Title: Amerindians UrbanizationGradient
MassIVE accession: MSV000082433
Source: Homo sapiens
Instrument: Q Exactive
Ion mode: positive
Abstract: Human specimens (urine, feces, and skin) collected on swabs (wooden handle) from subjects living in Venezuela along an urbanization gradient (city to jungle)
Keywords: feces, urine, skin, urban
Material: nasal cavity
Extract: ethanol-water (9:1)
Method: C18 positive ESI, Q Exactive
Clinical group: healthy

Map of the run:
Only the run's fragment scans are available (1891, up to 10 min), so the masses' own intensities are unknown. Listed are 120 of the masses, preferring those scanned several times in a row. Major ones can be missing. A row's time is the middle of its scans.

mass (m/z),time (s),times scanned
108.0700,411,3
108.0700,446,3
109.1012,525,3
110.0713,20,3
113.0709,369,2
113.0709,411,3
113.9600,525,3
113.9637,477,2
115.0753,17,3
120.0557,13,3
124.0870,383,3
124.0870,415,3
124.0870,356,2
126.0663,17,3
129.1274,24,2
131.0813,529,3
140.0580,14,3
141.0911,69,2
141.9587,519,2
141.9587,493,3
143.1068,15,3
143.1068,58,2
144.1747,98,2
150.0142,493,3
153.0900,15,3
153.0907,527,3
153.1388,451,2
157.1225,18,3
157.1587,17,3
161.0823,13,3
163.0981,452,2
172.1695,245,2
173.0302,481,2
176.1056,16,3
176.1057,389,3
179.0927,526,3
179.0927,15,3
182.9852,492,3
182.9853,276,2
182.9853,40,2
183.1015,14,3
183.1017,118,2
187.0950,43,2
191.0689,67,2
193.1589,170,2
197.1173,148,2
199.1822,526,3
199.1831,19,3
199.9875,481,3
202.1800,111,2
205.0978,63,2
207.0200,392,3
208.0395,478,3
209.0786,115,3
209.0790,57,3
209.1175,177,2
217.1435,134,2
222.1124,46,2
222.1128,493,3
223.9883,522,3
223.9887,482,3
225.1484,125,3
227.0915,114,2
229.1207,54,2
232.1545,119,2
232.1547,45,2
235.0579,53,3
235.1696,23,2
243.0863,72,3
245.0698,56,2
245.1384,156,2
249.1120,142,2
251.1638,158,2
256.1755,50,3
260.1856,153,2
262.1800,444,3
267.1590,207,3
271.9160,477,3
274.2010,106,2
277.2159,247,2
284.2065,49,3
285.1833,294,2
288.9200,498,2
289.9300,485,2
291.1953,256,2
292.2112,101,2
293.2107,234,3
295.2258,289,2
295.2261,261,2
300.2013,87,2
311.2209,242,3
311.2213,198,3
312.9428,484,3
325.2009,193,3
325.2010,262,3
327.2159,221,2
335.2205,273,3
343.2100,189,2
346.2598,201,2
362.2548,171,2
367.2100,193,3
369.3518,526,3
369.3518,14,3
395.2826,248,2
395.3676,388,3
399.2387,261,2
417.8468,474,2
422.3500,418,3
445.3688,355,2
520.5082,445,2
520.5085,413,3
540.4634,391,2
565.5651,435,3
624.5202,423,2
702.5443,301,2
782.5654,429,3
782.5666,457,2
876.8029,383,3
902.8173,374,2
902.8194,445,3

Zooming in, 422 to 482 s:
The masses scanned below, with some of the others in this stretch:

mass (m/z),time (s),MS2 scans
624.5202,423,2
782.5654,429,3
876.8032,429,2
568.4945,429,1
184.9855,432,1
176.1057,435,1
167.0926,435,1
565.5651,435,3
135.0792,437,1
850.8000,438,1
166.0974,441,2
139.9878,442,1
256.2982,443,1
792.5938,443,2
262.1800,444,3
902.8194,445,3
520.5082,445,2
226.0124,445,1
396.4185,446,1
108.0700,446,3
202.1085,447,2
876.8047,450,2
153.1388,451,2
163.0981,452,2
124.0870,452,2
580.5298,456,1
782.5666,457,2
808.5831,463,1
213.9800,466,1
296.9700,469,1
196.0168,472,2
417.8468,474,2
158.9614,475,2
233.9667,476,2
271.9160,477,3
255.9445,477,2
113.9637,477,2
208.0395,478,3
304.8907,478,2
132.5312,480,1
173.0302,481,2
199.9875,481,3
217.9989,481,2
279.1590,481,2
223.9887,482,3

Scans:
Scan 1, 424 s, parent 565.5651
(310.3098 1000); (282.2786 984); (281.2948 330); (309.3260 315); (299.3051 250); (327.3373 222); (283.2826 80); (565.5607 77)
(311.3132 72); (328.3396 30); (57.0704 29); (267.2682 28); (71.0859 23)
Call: Likely N-[2-(hexadecanoylamino)ethyl]octadecanamide, CCCCCCCCCCCCCCCCCC(=O)NCCNC(=O)CCCCCCCCCCCCCCC or a close isomer (C36H72N2O2, [M+H]+). Likely class: Fatty Acyls.
Annotated peaks: 281.2948: C18H37N2+ | 282.2786: C18H36NO+ | 299.3051: C18H39N2O+ | 309.3260: C20H41N2+ | 310.3098: C20H40NO+ | 327.3373: C20H43N2O+ | 565.5607: precursor

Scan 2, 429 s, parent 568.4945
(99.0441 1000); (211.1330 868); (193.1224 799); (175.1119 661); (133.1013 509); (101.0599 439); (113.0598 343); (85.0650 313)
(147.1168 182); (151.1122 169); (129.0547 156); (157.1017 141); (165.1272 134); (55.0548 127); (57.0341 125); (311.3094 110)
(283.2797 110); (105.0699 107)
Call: Best ion formula, uncertain: C34H66NO5+. Likely class: Carboxylic acids and derivatives. A better scan would help confirm this.
Annotated peaks: 55.0548: C4H7+ | 57.0341: C3H5O+ | 85.0650: C5H9O+ | 99.0441: C5H7O2+ | 101.0599: C5H9O2+ | 105.0699: C8H9+ | 113.0598: C6H9O2+ | 129.0547: C6H9O3+ | 133.1013: C10H13+ | 147.1168: C11H15+ | 151.1122: C10H15O+ | 157.1017: C12H13+ | 165.1272: C11H17O+ | 175.1119: C12H15O+ | 193.1224: C12H17O2+ | 211.1330: C12H19O3+

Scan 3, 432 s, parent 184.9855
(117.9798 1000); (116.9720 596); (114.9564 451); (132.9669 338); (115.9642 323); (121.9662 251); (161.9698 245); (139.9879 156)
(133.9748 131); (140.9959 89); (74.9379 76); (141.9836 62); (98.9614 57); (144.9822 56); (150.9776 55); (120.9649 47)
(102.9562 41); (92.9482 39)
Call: Likely inorganic or metal-containing ion.

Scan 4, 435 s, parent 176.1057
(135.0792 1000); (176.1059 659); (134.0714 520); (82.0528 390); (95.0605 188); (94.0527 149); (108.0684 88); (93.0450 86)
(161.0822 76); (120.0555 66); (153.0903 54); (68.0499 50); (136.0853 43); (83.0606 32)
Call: By mass alone: 134.0714 C7H8N3+, 120.0555 C6H6N3+, 68.0499 C4H6N+.

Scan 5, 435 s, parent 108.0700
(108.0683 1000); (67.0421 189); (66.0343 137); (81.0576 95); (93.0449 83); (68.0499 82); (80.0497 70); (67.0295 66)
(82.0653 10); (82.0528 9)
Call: By mass alone: 93.0449 C5H5N2+, 80.0497 C5H6N+, 68.0499 C4H6N+, 67.0295 C3H3N2+, 66.0343 C4H4N+.

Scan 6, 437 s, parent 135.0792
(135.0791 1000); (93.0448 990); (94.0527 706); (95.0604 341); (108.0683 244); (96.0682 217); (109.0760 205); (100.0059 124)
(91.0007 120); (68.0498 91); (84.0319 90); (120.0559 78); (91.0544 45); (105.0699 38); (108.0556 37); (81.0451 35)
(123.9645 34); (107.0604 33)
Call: Precursor loses HCN to 108.0683. By mass alone: 95.0604 C5H7N2+, 93.0448 C5H5N2+, 68.0498 C4H6N+.

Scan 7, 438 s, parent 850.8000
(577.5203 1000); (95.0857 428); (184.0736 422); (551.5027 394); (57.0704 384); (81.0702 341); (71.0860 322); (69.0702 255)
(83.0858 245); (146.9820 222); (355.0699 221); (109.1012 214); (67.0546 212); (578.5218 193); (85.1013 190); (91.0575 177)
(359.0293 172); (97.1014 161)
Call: By mass alone: 109.1012 C8H13+, 97.1014 C7H13+, 95.0857 C7H11+, 85.1013 C6H13+, 83.0858 C6H11+, 81.0702 C6H9+, 71.0860 C5H11+, 69.0702 C5H9+, 67.0546 C5H7+, 57.0704 C4H9+.

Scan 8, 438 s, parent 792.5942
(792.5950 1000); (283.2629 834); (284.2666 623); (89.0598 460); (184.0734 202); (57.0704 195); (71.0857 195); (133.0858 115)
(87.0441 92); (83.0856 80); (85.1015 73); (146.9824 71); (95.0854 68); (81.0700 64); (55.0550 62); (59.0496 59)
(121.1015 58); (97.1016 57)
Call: Best ion formula, uncertain: C46H83NO7P+. A better scan would help confirm this.
Annotated peaks: 55.0550: C4H7+ | 57.0704: C4H9+ | 59.0496: C3H7O+ | 71.0857: C5H11+ | 81.0700: C6H9+ | 83.0856: C6H11+ | 85.1015: C6H13+ | 87.0441: C4H7O2+ | 95.0854: C7H11+ | 97.1016: C7H13+ | 184.0734: C5H15NO4P+ | 283.2629: C18H35O2+ | 792.5950: precursor

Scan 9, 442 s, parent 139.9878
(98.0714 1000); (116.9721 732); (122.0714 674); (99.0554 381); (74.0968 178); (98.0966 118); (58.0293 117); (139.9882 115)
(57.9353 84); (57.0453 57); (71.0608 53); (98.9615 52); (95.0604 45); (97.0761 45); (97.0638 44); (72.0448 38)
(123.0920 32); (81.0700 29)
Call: Likely inorganic or metal-containing ion. A better scan would help confirm this.

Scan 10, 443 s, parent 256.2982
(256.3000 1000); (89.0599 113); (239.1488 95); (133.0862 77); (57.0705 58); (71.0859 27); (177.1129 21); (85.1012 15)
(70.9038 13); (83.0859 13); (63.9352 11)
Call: By mass alone: 85.1012 C6H13+.

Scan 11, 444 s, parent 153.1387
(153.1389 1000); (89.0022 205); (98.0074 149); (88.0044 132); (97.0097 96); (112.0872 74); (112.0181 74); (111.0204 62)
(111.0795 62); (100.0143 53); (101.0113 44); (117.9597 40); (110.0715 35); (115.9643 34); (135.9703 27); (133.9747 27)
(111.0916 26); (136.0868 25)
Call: The ion is C9H17N2+. A better scan would help confirm this.

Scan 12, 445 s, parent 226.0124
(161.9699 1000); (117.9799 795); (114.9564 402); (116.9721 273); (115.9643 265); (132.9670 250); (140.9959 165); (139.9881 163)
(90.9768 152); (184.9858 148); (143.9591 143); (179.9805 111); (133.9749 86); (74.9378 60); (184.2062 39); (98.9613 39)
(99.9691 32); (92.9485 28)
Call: Likely inorganic or metal-containing ion.

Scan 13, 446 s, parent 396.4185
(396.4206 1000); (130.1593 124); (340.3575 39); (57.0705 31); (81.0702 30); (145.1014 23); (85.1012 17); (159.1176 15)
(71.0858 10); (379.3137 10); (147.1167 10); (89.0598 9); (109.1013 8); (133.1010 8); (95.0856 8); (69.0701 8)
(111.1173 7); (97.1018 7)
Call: Likely formula C26H53NO ([M+H]+, ion C26H54NO+).
Candidates for C26H53NO [M+H]+, with the chance of each: N,N-dibutyloctadecanamide, CCCCCCCCCCCCCCCCCC(=O)N(CCCC)CCCC (0.34) | N,N-bis(2-methylpropyl)octadecanamide, CCCCCCCCCCCCCCCCCC(=O)N(CC(C)C)CC(C)C (0.07) | not listed (0.59)
Annotated peaks: 57.0705: C4H9+ | 69.0701: C5H9+ | 71.0858: C5H11+ | 81.0702: C6H9+ | 85.1012: C6H13+ | 95.0856: C7H11+ | 97.1018: C7H13+ | 109.1013: C8H13+ | 111.1173: C8H15+ | 130.1593: C8H20N+ | 340.3575: C22H46NO+ loss of C4H8 | 396.4206: precursor

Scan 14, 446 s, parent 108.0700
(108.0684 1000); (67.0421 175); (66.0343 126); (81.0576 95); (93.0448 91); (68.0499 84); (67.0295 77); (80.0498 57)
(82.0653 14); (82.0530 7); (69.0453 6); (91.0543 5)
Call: By mass alone: 93.0448 C5H5N2+, 80.0498 C5H6N+, 68.0499 C4H6N+, 67.0295 C3H3N2+, 66.0343 C4H4N+.

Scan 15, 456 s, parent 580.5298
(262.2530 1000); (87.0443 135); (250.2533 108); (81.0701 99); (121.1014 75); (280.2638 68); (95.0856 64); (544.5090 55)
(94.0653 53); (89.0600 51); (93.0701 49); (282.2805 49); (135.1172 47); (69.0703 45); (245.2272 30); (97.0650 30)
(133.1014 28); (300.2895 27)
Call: The ion is C36H70NO4+. Likely class: Fatty Acyls.
Annotated peaks: 69.0703: C5H9+ | 81.0701: C6H9+ | 87.0443: C4H7O2+ | 93.0701: C7H9+ | 94.0653: C6H8N+ | 95.0856: C7H11+ | 135.1172: C10H15+ | 250.2533: C17H32N+ | 262.2530: C18H32N+ | 280.2638: C18H34NO+ | 282.2805: C18H36NO+ | 544.5090: C36H66NO2+ loss of 2 H2O

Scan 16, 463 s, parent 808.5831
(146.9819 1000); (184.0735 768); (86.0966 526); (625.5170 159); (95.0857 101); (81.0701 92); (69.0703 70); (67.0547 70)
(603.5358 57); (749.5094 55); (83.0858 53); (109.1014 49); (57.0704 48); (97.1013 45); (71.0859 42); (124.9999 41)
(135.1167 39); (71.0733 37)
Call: Best ion formula, uncertain: C44H84NNaO8P+.
Annotated peaks: 57.0704: C4H9+ | 67.0547: C5H7+ | 69.0703: C5H9+ | 71.0859: C5H11+ | 81.0701: C6H9+ | 83.0858: C6H11+ | 86.0966: C5H12N+ | 95.0857: C7H11+ | 97.1013: C7H13+ | 109.1014: C8H13+ | 146.9819: C2H5NaO4P+ | 749.5094: C41H75NaO8P+ loss of C3H9N

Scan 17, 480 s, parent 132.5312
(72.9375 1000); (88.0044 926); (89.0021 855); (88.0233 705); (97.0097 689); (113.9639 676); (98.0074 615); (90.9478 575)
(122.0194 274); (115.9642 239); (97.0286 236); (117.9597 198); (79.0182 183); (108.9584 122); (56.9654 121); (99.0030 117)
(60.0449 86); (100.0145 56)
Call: No annotation.

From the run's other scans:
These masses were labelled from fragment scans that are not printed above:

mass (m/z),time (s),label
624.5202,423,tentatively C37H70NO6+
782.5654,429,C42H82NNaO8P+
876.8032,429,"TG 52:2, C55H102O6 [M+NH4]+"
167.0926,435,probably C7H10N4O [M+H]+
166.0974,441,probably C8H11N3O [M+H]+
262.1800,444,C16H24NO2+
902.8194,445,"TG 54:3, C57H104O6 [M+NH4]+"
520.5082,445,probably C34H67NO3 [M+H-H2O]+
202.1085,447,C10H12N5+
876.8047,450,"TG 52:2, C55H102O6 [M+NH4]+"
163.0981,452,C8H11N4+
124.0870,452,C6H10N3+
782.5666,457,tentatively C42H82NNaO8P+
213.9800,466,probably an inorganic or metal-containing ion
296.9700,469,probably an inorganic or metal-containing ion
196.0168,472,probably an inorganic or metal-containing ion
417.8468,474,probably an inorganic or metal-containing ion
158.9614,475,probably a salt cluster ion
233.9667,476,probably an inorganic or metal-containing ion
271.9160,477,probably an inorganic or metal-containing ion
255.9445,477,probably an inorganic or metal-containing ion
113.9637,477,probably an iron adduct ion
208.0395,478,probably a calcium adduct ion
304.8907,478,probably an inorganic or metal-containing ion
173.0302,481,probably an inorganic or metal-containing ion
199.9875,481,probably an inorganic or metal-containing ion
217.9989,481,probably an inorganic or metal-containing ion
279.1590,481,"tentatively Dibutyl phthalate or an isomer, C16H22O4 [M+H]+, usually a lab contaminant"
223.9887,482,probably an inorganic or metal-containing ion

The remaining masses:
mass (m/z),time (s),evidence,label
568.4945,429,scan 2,tentatively C34H66NO5+
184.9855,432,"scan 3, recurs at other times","probably an inorganic or metal-containing ion (perhaps background, or a peak's tail)"
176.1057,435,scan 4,not assigned
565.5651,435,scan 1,"likely N-[2-(hexadecanoylamino)ethyl]octadecanamide or an isomer, C36H72N2O2 [M+H]+, usually a lab contaminant"
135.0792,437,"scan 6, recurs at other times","not assigned (perhaps background, or a peak's tail)"
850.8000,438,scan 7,not assigned
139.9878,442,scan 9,probably an inorganic or metal-containing ion
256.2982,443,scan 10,not assigned
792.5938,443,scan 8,tentatively C46H83NO7P+
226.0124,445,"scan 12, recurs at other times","probably an inorganic or metal-containing ion (perhaps background, or a peak's tail)"
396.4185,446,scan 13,probably C26H53NO [M+H]+
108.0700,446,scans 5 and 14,not assigned
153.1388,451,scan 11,probably C9H17N2+
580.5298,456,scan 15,C36H70NO4+
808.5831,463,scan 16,tentatively C44H84NNaO8P+
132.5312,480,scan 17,not assigned